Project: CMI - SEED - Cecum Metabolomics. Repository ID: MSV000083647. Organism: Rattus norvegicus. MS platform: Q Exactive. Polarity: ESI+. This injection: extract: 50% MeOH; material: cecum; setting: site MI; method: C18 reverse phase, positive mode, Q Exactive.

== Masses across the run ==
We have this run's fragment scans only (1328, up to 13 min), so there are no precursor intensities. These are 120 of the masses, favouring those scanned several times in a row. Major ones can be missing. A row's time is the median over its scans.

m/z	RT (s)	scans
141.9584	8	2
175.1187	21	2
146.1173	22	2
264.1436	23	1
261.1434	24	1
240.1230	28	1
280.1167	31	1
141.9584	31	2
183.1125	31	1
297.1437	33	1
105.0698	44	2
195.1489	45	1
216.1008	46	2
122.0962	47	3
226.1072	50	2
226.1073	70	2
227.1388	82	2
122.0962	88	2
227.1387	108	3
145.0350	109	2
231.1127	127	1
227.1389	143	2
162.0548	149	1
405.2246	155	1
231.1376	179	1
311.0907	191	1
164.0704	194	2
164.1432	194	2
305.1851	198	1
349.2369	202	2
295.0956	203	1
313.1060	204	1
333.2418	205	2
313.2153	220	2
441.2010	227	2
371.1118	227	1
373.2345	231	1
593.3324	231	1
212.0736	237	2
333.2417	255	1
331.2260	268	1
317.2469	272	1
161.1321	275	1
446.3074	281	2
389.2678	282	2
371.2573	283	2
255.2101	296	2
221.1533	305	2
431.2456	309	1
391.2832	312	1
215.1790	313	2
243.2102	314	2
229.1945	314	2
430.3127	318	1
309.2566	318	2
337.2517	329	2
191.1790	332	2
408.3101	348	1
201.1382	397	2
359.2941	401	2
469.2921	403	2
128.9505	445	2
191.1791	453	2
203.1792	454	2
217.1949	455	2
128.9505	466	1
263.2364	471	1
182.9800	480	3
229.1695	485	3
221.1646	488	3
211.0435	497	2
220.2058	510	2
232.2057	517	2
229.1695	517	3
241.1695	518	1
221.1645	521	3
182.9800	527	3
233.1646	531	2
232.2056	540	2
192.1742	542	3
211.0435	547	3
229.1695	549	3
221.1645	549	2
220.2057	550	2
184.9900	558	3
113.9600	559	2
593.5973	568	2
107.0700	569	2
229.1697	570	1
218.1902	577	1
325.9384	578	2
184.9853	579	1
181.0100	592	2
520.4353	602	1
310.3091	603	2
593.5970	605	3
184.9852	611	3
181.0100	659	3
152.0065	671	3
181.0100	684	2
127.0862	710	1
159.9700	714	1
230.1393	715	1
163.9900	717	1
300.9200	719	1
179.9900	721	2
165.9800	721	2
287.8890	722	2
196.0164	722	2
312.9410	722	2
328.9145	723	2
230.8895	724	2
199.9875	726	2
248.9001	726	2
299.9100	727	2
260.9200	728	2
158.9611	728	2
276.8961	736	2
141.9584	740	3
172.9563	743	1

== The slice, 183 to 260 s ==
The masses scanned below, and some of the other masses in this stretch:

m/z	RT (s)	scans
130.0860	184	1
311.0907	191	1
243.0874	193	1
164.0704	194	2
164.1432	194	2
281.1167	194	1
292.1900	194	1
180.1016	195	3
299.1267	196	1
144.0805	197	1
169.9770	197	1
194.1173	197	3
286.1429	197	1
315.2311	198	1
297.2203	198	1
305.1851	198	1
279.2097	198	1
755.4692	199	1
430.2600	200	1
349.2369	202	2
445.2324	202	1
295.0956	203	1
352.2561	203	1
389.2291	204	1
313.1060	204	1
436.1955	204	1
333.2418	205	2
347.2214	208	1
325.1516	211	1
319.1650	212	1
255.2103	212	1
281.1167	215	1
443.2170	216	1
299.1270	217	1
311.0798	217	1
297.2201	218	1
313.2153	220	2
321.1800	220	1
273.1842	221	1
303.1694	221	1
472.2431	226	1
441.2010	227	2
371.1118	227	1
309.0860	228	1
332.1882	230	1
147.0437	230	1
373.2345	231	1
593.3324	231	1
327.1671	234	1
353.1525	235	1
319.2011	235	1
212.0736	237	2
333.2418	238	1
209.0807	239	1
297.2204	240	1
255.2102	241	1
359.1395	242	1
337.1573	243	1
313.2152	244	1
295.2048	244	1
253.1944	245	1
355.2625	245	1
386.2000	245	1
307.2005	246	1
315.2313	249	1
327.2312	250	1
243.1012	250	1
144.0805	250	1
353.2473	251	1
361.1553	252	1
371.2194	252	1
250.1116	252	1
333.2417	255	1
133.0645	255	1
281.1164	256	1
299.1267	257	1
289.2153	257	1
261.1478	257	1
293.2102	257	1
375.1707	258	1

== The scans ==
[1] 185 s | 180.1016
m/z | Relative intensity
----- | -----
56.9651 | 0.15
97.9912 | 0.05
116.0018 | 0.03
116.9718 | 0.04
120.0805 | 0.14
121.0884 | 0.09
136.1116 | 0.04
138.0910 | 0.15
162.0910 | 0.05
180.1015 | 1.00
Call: The ion is C10H14NO2+.
Peaks: 120.0805 = C8H10N+ (loss of C2H4O2); 121.0884 = C8H11N+•; 136.1116 = C9H14N+ (loss of CO2); 138.0910 = C8H12NO+ (loss of C2H2O); 162.0910 = C10H12NO+ (loss of H2O); 180.1015 = C10H14NO2+ precursor

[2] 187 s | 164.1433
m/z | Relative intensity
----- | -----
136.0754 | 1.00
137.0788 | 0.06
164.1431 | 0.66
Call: The ion is C11H18N+. Some main peaks are unassigned, so the spectrum may be mixed.

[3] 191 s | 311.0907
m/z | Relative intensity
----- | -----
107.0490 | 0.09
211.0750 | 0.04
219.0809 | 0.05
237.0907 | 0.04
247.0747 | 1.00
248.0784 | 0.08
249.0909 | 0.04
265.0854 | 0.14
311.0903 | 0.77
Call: The ion is C18H15O5+.
Peaks: 107.0490 = C7H7O+; 219.0809 = C16H11O+ (loss of C2H4O4); 237.0907 = C16H13O2+ (loss of C2H2O3); 247.0747 = C17H11O2+ (loss of CH2O2 + H2O); 265.0854 = C17H13O3+ (loss of CH2O2); 311.0903 = C18H15O5+ precursor

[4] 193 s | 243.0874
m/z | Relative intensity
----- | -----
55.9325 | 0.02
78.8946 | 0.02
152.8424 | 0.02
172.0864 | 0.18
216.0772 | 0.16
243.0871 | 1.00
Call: Tentatively lumichrome, Cc1cc2nc3[nH]c(=O)[nH]c(=O)c3nc2cc1C (C12H10N4O2, [M+H]+).
Peaks: 172.0864 = C10H10N3+ (loss of C2HNO2); 216.0772 = C11H10N3O2+ (loss of HCN); 243.0871 = C12H11N4O2+ precursor
Ranked candidates for C12H10N4O2 [M+H]+: lumichrome, Cc1cc2nc3[nH]c(=O)[nH]c(=O)c3nc2cc1C, p=0.63; Cc1cc(C)c2nc3c(=O)[nH][nH]c(=O)c3nc2c1, p=0.06; 6,9-dimethyl-1H-benzo[g]pteridine-2,4-dione, Cc1ccc(C)c2nc3c(=O)[nH]c(=O)[nH]c3nc12, p=0.05; 7,9-dimethyl-1H-benzo[g]pteridine-2,4-dione, Cc1cc(C)c2nc3[nH]c(=O)[nH]c(=O)c3nc2c1, p=0.03; something else, p=0.23

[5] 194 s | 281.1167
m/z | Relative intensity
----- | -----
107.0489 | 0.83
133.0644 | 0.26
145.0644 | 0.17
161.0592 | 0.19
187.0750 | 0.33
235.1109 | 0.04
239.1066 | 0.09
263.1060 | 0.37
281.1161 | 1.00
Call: The ion is C18H17O3+.
Peaks: 107.0489 = C7H7O+; 133.0644 = C9H9O+; 145.0644 = C10H9O+; 161.0592 = C10H9O2+; 187.0750 = C12H11O2+ (loss of C6H6O); 235.1109 = C17H15O+ (loss of CH2O2); 239.1066 = C16H15O2+ (loss of C2H2O); 263.1060 = C18H15O2+ (loss of H2O); 281.1161 = C18H17O3+ precursor

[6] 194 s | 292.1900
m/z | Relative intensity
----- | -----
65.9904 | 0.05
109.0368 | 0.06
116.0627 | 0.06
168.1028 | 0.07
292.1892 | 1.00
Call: The ion is C17H26NO3+. A better scan would help confirm this.

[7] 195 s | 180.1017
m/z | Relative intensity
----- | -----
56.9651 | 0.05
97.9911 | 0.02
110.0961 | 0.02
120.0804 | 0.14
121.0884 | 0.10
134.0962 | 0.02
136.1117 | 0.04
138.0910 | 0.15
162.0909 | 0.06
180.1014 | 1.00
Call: The ion is C10H14NO2+.
Peaks: 110.0961 = C7H12N+ (loss of C3H2O2); 120.0804 = C8H10N+ (loss of C2H4O2); 121.0884 = C8H11N+•; 134.0962 = C9H12N+ (loss of CH2O2); 136.1117 = C9H14N+ (loss of CO2); 138.0910 = C8H12NO+ (loss of C2H2O); 162.0909 = C10H12NO+ (loss of H2O); 180.1014 = C10H14NO2+ precursor

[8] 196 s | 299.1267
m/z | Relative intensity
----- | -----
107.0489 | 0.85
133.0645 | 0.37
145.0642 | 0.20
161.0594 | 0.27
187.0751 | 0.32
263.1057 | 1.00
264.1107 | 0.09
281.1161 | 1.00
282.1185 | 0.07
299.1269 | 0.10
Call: C18H18O4, seen as [M+H]+. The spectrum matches Enterolactone, O=C1OCC(Cc2cccc(O)c2)C1Cc1cccc(O)c1 (MSI level 2).
Peaks: 107.0489 = C7H7O+; 133.0645 = C9H9O+; 145.0642 = C10H9O+; 161.0594 = C10H9O2+; 187.0751 = C12H11O2+; 263.1057 = C18H15O2+ (loss of 2 H2O); 281.1161 = C18H17O3+ (loss of H2O); 299.1269 = C18H19O4+ precursor

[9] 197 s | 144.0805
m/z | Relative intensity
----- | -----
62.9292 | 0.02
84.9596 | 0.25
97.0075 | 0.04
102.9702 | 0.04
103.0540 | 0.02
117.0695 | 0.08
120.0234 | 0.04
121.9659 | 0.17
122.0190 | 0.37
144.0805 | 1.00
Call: The ion is C10H10N+. May be an in-source fragment.

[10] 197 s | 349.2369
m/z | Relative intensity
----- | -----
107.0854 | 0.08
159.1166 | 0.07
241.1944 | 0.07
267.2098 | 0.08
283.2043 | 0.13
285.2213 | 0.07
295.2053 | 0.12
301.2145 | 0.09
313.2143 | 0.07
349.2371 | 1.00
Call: Tentatively Alfadolone, CC12CC(=O)C3C(CCC4CC(O)CCC43C)C1CCC2C(=O)CO (C21H32O4, [M+H]+). Class: Steroids and steroid derivatives.
Peaks: 107.0854 = C8H11+; 159.1166 = C12H15+; 241.1944 = C18H25+; 267.2098 = C20H27+; 283.2043 = C20H27O+; 285.2213 = C20H29O+ (loss of CH2O2 + H2O); 295.2053 = C21H27O+ (loss of 3 H2O); 349.2371 = C21H33O4+ precursor
Ranked candidates for C21H32O4 [M+H]+: Alfadolone, CC12CC(=O)C3C(CCC4CC(O)CCC43C)C1CCC2C(=O)CO, p=0.61; CC(=O)C1(O)CCC2C3CCC4CC(O)CCC4(C)C3C(=O)CC21C, p=0.07; CC12CCCCC1CCC1C2C2CC3(C(O)O2)C(C(=O)CO)CCC13, p=0.05; CC12CCC(O)CC1CCC1C2C(=O)CC2(C)C1CCC(=O)C2(C)O, p=0.04; something else, p=0.23

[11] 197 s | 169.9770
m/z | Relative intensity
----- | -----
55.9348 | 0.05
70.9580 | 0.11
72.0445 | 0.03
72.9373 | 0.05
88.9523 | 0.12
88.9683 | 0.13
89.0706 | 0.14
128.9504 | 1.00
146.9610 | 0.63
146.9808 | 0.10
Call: Likely inorganic or metal-containing ion.

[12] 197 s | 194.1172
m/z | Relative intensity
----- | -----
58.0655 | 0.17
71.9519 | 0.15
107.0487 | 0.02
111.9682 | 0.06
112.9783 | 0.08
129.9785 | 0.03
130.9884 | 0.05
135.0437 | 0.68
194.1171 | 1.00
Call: C11H16NO2+; most likely C11H16NO2 as [M]+. No structure assigned.
Peaks: 58.0655 = C3H8N+; 135.0437 = C8H7O2+ (loss of C3H9N); 194.1171 = C11H16NO2+ precursor
Ranked candidates for C11H16NO2 [M]+: (4-carboxyphenyl)methyl-trimethylazanium, C[N+](C)(C)Cc1ccc(C(=O)O)cc1, p=0.48; (3-carboxyphenyl)methyl-trimethylazanium, C[N+](C)(C)Cc1cccc(C(=O)O)c1, p=0.03; something else, p=0.49

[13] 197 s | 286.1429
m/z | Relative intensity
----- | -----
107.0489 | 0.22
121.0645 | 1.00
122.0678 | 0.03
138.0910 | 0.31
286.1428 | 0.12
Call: Likely 3-(4-hydroxyphenyl)-N-[2-(4-hydroxyphenyl)ethyl]propanamide, O=C(CCc1ccc(O)cc1)NCCc1ccc(O)cc1 (C17H19NO3, [M+H]+). Class: Phenols.
Peaks: 107.0489 = C7H7O+ hydroxybenzyl; 121.0645 = C8H9O+; 138.0910 = C8H12NO+; 286.1428 = C17H20NO3+ precursor
Ranked candidates for C17H19NO3 [M+H]+: 3-(4-hydroxyphenyl)-N-[2-(4-hydroxyphenyl)ethyl]propanamide, O=C(CCc1ccc(O)cc1)NCCc1ccc(O)cc1, p=0.72; something else, p=0.28

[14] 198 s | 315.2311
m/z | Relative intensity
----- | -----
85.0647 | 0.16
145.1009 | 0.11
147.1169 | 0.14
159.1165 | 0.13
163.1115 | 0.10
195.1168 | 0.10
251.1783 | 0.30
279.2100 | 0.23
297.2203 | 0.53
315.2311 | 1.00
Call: The ion is C21H31O2+. Class: Steroids and steroid derivatives.
Peaks: 85.0647 = C5H9O+; 145.1009 = C11H13+; 147.1169 = C11H15+; 159.1165 = C12H15+; 163.1115 = C11H15O+; 251.1783 = C19H23+; 279.2100 = C21H27+ (loss of 2 H2O); 297.2203 = C21H29O+ (loss of H2O); 315.2311 = C21H31O2+ precursor

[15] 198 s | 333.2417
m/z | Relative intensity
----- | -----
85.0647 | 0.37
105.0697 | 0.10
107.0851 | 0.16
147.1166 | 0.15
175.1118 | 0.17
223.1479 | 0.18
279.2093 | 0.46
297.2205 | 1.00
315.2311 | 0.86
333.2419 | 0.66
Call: [M+H]+ of C21H32O3; a weak lead is Alfaxalone, CC(=O)C1CCC2C3CCC4CC(O)CCC4(C)C3C(=O)CC12C or something close to it. Class: Steroids and steroid derivatives.
Peaks: 85.0647 = C5H9O+; 105.0697 = C8H9+; 107.0851 = C8H11+; 147.1166 = C11H15+; 175.1118 = C12H15O+; 279.2093 = C21H27+ (loss of 3 H2O); 297.2205 = C21H29O+ (loss of 2 H2O); 315.2311 = C21H31O2+ (loss of H2O); 333.2419 = C21H33O3+ precursor
Ranked candidates for C21H32O3 [M+H]+: Alfaxalone, CC(=O)C1CCC2C3CCC4CC(O)CCC4(C)C3C(=O)CC12C, p=0.46; CC(=O)C1CCC2C3CCC4CC(O)CCC4(C)C3C3OC3C12C, p=0.07; CC(=O)C1CCC2C3CCC4CC(O)CCC4(C)C34OC4CC12C, p=0.05; CC1OC2C(=O)C3C(CCC4CC(O)CCC43C)C3CCC1C23C, p=0.05; CC(=O)C1CCC2C3CCC4CCC(O)CC4(C)C3C(=O)CC12C, p=0.05; something else, p=0.32

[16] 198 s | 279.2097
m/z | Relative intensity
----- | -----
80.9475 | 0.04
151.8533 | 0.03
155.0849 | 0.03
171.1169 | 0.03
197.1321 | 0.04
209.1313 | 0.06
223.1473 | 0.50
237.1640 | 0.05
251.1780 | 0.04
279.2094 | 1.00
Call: Ion formula probably C21H27+. May be an in-source fragment.
Peaks: 155.0849 = C12H11+; 171.1169 = C13H15+; 197.1321 = C15H17+ (loss of C6H10); 209.1313 = C16H17+ (loss of C5H10); 223.1473 = C17H19+ (loss of C4H8); 237.1640 = C18H21+ (loss of C3H6); 251.1780 = C19H23+ (loss of C2H4); 279.2094 = C21H27+ precursor

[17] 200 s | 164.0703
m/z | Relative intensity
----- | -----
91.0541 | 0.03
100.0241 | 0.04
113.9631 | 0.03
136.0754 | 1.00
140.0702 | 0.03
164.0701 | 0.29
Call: The ion is C9H10NO2+. A better scan would help confirm this.
Peaks: 136.0754 = C8H10NO+ (loss of CO); 164.0701 = C9H10NO2+ precursor

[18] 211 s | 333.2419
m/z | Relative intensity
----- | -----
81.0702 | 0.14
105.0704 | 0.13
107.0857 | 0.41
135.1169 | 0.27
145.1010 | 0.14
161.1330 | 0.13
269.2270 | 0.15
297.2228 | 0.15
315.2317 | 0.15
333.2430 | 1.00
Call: The ion is C21H33O3+. Class: Steroids and steroid derivatives.
Peaks: 81.0702 = C6H9+; 105.0704 = C8H9+; 107.0857 = C8H11+; 135.1169 = C10H15+; 145.1010 = C11H13+; 161.1330 = C12H17+; 315.2317 = C21H31O2+ (loss of H2O); 333.2430 = C21H33O3+ precursor
Ranked candidates for C21H32O3 [M+H]+: Alfaxalone, CC(=O)C1CCC2C3CCC4CC(O)CCC4(C)C3C(=O)CC12C, p=0.25; CC12CCC(O)CC1CCC1C2=CCC2(C)C(C(=O)CO)CCC12, p=0.15; CC(=O)C12OC1CC1C3CCC4CC(O)CCC4(C)C3CCC12C, p=0.04; CC12CC3OC3CC1CCC1C2CCC2(C)C(C(=O)CO)CCC12, p=0.03; something else, p=0.53

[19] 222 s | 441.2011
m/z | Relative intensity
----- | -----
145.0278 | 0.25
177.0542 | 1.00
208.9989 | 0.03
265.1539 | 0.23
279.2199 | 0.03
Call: C24H28N2O6, seen as [M+H]+; assigned to Diferuloyl putrescine, COc1cc(C=CC(=O)NCCCCNC(=O)C=Cc2ccc(O)c(OC)c2)ccc1O. Class: Cinnamic acids and derivatives.
Peaks: 145.0278 = C9H5O2+; 177.0542 = C10H9O3+ feruloyl acylium; 265.1539 = C14H21N2O3+
Ranked candidates for C24H28N2O6 [M+H]+: Diferuloyl putrescine, COc1cc(C=CC(=O)NCCCCNC(=O)C=Cc2ccc(O)c(OC)c2)ccc1O, p=0.94; something else, p=0.06

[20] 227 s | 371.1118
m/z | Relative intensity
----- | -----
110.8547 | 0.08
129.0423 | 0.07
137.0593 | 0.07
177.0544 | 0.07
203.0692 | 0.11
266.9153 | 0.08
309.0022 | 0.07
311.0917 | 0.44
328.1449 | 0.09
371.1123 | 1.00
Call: Ion formula probably C20H19O7+.
Peaks: 137.0593 = C8H9O2+; 177.0544 = C10H9O3+; 203.0692 = C12H11O3+; 311.0917 = C18H15O5+ (loss of C2H4O2); 371.1123 = C20H19O7+ precursor

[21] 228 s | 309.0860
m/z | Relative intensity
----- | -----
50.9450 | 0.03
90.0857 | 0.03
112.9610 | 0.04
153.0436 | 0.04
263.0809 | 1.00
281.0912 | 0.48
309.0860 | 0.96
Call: C17H13N2O4+; most likely C17H12N2O4 as [M+H]+. No structure assigned.
Peaks: 263.0809 = C16H11N2O2+ (loss of CH2O2); 281.0912 = C16H13N2O3+ (loss of CO); 309.0860 = C17H13N2O4+ precursor
Ranked candidates for C17H12N2O4 [M+H]+: Flazin, O=C(O)c1cc2c([nH]c3ccccc32)c(-c2ccc(CO)o2)n1, p=0.46; O=C(O)c1ccc2nc(C=Cc3cccc(O)c3)cc(=O)n2c1, p=0.06; something else, p=0.48

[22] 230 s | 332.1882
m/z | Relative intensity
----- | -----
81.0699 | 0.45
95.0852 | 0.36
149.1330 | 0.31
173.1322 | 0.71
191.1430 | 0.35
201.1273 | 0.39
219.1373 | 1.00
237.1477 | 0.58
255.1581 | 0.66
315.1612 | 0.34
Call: The ion is C16H30NO4S+.
Peaks: 81.0699 = C6H9+; 95.0852 = C7H11+; 149.1330 = C11H17+; 173.1322 = C13H17+; 191.1430 = C13H19O+; 201.1273 = C14H17O+; 219.1373 = C14H19O2+; 237.1477 = C14H21O3+; 255.1581 = C14H23O4+ (loss of C2H7NS); 315.1612 = C16H27O4S+ (loss of NH3)

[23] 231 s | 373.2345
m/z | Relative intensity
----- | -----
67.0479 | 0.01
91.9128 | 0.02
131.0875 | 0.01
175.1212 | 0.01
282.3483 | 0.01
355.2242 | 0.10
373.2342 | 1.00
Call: The ion is C21H34NaO4+.
Peaks: 355.2242 = C21H32NaO3+ (loss of H2O); 373.2342 = C21H34NaO4+ precursor
Ranked candidates for C21H34O4 [M+Na]+: CCCCCC(C)(O)C=CC1CCC(=O)C1CC=CCCCC(=O)O, p=0.11; CCCCCC(C)(O)C=CC1C(O)=CC(O)C1CC=CCCCC=O, p=0.05; CCCCCC(O)C=CC1C(O)CC(=O)C1CC=CCCCC(C)=O, p=0.04; something else, p=0.80

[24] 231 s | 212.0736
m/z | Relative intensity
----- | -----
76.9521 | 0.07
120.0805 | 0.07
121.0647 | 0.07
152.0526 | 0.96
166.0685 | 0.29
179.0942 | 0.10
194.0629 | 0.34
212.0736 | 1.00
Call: C10H14NO2S+; most likely C10H13NO2S as [M+H]+. No structure assigned.
Peaks: 120.0805 = C8H10N+ (loss of C2H4O2S); 121.0647 = C8H9O+ (loss of C2H5NOS); 152.0526 = C8H10NS+ (loss of C2H4O2); 166.0685 = C9H12NS+ (loss of CH2O2); 179.0942 = C10H13NO2+•; 194.0629 = C10H12NOS+ (loss of H2O); 212.0736 = C10H14NO2S+ precursor

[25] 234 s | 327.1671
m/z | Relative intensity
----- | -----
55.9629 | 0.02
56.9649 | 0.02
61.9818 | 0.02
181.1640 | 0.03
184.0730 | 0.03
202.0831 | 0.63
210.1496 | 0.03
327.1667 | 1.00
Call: C17H24N2NaO3+; most likely C17H24N2O3 as [M+Na]+. No structure assigned.
Peaks: 202.0831 = C10H13NNaO2+; 327.1667 = C17H24N2NaO3+ precursor

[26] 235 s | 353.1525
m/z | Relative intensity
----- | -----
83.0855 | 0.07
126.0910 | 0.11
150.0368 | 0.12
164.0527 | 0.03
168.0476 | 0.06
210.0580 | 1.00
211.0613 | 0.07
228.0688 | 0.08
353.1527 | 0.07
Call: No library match. Formula candidates: C17H25N2O4S+, score 0.75. The first would be C17H24N2O4S as [M+H]+. If C17H25N2O4S+: assigned ions: 228.0688 C10H14NO3S+, 210.0580 C10H12NO2S+, 168.0476 C8H10NOS+, 150.0368 C8H8NS+, 126.0910 C7H12NO+, 83.0855 C6H11+.

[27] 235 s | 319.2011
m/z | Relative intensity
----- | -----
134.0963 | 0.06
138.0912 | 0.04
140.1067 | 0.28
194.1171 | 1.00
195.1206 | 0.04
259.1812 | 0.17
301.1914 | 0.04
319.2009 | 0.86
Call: Formula C18H26N2O3 ([M+H]+), rings plus double bonds: 7. No structure assigned.
Peaks: 134.0963 = C9H12N+; 138.0912 = C8H12NO+; 140.1067 = C8H14NO+; 194.1171 = C11H16NO2+; 319.2009 = C18H27N2O3+ precursor

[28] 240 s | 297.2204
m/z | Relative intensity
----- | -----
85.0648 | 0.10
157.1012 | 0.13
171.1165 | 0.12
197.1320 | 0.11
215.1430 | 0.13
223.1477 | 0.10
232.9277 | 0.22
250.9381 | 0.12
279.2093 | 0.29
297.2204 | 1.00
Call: The ion is C21H29O+. Class: Steroids and steroid derivatives.
Peaks: 85.0648 = C5H9O+; 157.1012 = C12H13+; 171.1165 = C13H15+; 197.1320 = C15H17+; 215.1430 = C15H19O+ (loss of C6H10); 223.1477 = C17H19+ (loss of C4H10O); 279.2093 = C21H27+ (loss of H2O); 297.2204 = C21H29O+ precursor
Ranked candidates: CC(=O)C1CCC2C3=CC=C4C=CCCC4(C)C3CCC12C as [M+H]+, p=0.34; 7-Dehydropregnenolone, CC(=O)C1CCC2C3=CC=C4CC(O)CCC4(C)C3CCC12C as [M+H-H2O]+, p=0.18; something else, p=0.48

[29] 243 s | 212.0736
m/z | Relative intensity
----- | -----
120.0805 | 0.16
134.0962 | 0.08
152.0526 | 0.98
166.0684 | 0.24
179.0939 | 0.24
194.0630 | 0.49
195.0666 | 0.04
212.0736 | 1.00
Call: The ion is C10H14NO2S+.
Peaks: 120.0805 = C8H10N+ (loss of C2H4O2S); 134.0962 = C9H12N+ (loss of CH2O2S); 152.0526 = C8H10NS+ (loss of C2H4O2); 166.0684 = C9H12NS+ (loss of CH2O2); 179.0939 = C10H13NO2+•; 194.0630 = C10H12NOS+ (loss of H2O); 212.0736 = C10H14NO2S+ precursor

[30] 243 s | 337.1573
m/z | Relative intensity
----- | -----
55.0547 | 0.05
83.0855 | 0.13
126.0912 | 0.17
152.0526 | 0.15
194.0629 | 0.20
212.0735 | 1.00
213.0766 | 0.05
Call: Ion formula probably C17H25N2O3S+.
Peaks: 55.0547 = C4H7+; 83.0855 = C6H11+; 126.0912 = C7H12NO+; 152.0526 = C8H10NS+; 194.0629 = C10H12NOS+; 212.0735 = C10H14NO2S+

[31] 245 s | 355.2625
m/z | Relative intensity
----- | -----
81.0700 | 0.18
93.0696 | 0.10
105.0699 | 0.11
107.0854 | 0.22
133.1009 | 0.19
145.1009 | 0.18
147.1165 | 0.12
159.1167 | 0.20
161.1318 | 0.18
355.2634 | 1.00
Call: The ion is C24H35O2+. Class: Steroids and steroid derivatives.
Peaks: 81.0700 = C6H9+; 93.0696 = C7H9+; 105.0699 = C8H9+; 107.0854 = C8H11+; 133.1009 = C10H13+; 145.1009 = C11H13+; 147.1165 = C11H15+; 159.1167 = C12H15+; 161.1318 = C12H17+; 355.2634 = C24H35O2+ precursor

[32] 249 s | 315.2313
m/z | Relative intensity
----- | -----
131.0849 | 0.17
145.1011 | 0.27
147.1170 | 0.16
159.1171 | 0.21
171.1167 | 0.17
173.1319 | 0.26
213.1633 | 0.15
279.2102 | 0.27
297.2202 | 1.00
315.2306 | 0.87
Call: The ion is C21H31O2+. Class: Steroids and steroid derivatives.
Peaks: 131.0849 = C10H11+; 145.1011 = C11H13+; 147.1170 = C11H15+; 159.1171 = C12H15+; 171.1167 = C13H15+; 173.1319 = C13H17+; 213.1633 = C16H21+; 279.2102 = C21H27+ (loss of 2 H2O); 297.2202 = C21H29O+ (loss of H2O); 315.2306 = C21H31O2+ precursor
Ranked candidates for C21H30O2 [M+H]+: CC(=O)C1CCC2=C3CC=C4CC(O)CCC4(C)C3CCC21C, p=0.24; something else, p=0.76

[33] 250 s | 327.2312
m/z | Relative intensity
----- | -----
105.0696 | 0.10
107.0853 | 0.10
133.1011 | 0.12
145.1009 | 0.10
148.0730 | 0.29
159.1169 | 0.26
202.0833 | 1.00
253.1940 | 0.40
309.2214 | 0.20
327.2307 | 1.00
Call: The ion is C22H31O2+.

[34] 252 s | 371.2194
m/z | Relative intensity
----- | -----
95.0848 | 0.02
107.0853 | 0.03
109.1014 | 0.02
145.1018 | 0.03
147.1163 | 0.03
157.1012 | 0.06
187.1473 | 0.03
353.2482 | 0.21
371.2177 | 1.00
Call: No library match. No confident formula. Low-mass fragments fit 157.1012 C12H13+, 147.1163 C11H15+, 109.1014 C8H13+, 107.0853 C8H11+, 95.0848 C7H11+.

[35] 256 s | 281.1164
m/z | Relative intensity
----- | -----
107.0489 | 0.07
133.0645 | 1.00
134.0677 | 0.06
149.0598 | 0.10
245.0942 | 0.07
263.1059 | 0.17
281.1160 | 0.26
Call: The ion is C18H17O3+. Class: Furanoid lignans.
Peaks: 107.0489 = C7H7O+; 133.0645 = C9H9O+; 149.0598 = C9H9O2+; 263.1059 = C18H15O2+ (loss of H2O); 281.1160 = C18H17O3+ precursor

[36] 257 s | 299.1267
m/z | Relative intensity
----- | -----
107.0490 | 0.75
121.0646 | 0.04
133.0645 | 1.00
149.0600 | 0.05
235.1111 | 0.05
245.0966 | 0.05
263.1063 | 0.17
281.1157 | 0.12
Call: Level 2: Enterolactone | C18H18O4 | [M+H]+ | O=C1OCC(Cc2cccc(O)c2)C1Cc1cccc(O)c1. Compound class: Furanoid lignans.
Peaks: 107.0490 = C7H7O+; 121.0646 = C8H9O+; 133.0645 = C9H9O+; 149.0600 = C9H9O2+; 235.1111 = C17H15O+ (loss of CH2O2 + H2O); 245.0966 = C18H13O+ (loss of 3 H2O); 263.1063 = C18H15O2+ (loss of 2 H2O); 281.1157 = C18H17O3+ (loss of H2O)

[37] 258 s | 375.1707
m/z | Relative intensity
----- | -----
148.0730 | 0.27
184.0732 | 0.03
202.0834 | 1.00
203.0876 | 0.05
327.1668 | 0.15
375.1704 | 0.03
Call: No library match. Formula candidates: C18H28N2NaO3S+, score 0.10. Neutral losses: CH4S to 327.1668.

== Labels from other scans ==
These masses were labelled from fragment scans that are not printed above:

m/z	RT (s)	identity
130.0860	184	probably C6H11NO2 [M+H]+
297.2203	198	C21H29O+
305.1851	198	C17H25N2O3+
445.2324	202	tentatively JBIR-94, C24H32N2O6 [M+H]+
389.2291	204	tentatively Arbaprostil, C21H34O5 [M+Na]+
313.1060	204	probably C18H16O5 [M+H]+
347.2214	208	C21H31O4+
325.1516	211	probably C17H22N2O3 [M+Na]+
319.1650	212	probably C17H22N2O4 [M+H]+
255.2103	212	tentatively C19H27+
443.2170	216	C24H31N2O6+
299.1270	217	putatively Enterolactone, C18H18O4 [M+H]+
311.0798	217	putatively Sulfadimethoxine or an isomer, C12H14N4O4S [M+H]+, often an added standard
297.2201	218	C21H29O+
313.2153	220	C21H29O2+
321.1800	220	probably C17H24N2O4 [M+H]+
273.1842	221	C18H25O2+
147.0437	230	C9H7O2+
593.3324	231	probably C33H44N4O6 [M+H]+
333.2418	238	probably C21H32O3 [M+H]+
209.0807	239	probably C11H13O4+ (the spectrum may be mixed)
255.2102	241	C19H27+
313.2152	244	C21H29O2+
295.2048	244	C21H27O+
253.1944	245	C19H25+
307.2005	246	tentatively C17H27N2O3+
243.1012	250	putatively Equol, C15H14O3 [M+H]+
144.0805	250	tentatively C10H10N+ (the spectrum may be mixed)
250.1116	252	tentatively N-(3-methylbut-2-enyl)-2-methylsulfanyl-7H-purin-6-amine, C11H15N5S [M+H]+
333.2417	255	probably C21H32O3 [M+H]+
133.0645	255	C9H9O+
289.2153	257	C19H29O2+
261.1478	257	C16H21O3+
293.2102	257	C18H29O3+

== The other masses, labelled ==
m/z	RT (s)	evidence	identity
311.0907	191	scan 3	C18H15O5+
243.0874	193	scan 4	tentatively lumichrome, C12H10N4O2 [M+H]+
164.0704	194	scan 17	probably C9H10NO2+
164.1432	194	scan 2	probably C11H18N+ (the spectrum may be mixed)
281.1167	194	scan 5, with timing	probably [M+H-H2O]+ of the molecule that gives 299.1267 (putatively Enterolactone)
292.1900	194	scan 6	probably C17H26NO3+
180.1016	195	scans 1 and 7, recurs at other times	C10H14NO2+ (perhaps background, or a peak's tail)
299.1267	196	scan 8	putatively Enterolactone, C18H18O4 [M+H]+
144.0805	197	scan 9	probably C10H10N+
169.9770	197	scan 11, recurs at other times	probably an inorganic or metal-containing ion (perhaps background, or a peak's tail)
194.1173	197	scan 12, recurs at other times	probably C11H16NO2 [M]+ (perhaps background, or a peak's tail)
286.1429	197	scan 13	likely 3-(4-hydroxyphenyl)-N-[2-(4-hydroxyphenyl)ethyl]propanamide, C17H19NO3 [M+H]+
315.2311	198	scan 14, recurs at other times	C21H31O2+ (perhaps background, or a peak's tail)
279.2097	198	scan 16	tentatively C21H27+
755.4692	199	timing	probably [2M+Na]+ of the molecule that gives 389.2291 (tentatively Arbaprostil)
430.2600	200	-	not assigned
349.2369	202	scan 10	tentatively Alfadolone, C21H32O4 [M+H]+
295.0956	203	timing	probably [M+H-H2O]+ of the molecule that gives 313.1060 (C18H16O5)
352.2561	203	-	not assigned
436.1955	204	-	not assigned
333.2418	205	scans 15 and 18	tentatively Alfaxalone or an isomer, C21H32O3 [M+H]+
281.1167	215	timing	probably [M+H-H2O]+ of the molecule that gives 299.1270 (putatively Enterolactone)
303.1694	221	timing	probably [M+H-H2O]+ of the molecule that gives 321.1800 (C17H24N2O4)
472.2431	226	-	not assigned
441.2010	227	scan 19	Diferuloyl putrescine, C24H28N2O6 [M+H]+
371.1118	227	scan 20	tentatively C20H19O7+
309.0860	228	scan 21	probably C17H12N2O4 [M+H]+
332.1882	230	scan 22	C16H30NO4S+
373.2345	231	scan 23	C21H34NaO4+
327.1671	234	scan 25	probably C17H24N2O3 [M+Na]+
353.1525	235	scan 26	not assigned
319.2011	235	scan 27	probably C18H26N2O3 [M+H]+
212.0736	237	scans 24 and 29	probably C10H13NO2S [M+H]+
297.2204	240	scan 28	C21H29O+
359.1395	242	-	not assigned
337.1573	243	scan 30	tentatively C17H25N2O3S+
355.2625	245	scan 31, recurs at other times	C24H35O2+ (perhaps background, or a peak's tail)
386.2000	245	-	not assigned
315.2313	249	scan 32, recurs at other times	C21H31O2+ (perhaps background, or a peak's tail)
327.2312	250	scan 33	probably C22H31O2+
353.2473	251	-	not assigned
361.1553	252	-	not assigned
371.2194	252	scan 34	not assigned
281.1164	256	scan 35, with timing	probably [M+H-H2O]+ of the molecule that gives 299.1267 (putatively Enterolactone)
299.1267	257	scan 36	putatively Enterolactone, C18H18O4 [M+H]+
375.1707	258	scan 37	not assigned

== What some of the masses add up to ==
- At 196 s, 2 masses probably come from one molecule, putatively Enterolactone (C18H18O4): 299.1267 [M+H]+ and 281.1167 [M+H-H2O]+.
- At 204 s, 2 masses probably come from one molecule, tentatively Arbaprostil (C21H34O5): 389.2291 [M+Na]+ and 755.4692 [2M+Na]+.
- At 204 s, 2 masses probably come from one molecule, C18H16O5: 313.1060 [M+H]+ and 295.0956 [M+H-H2O]+.
- At 217 s, 2 masses probably come from one molecule, putatively Enterolactone (C18H18O4): 299.1270 [M+H]+ and 281.1167 [M+H-H2O]+.
- At 220 s, 2 masses probably come from one molecule, C17H24N2O4: 321.1800 [M+H]+ and 303.1694 [M+H-H2O]+.
- At 257 s, 2 masses probably come from one molecule, putatively Enterolactone (C18H18O4): 299.1267 [M+H]+ and 281.1164 [M+H-H2O]+.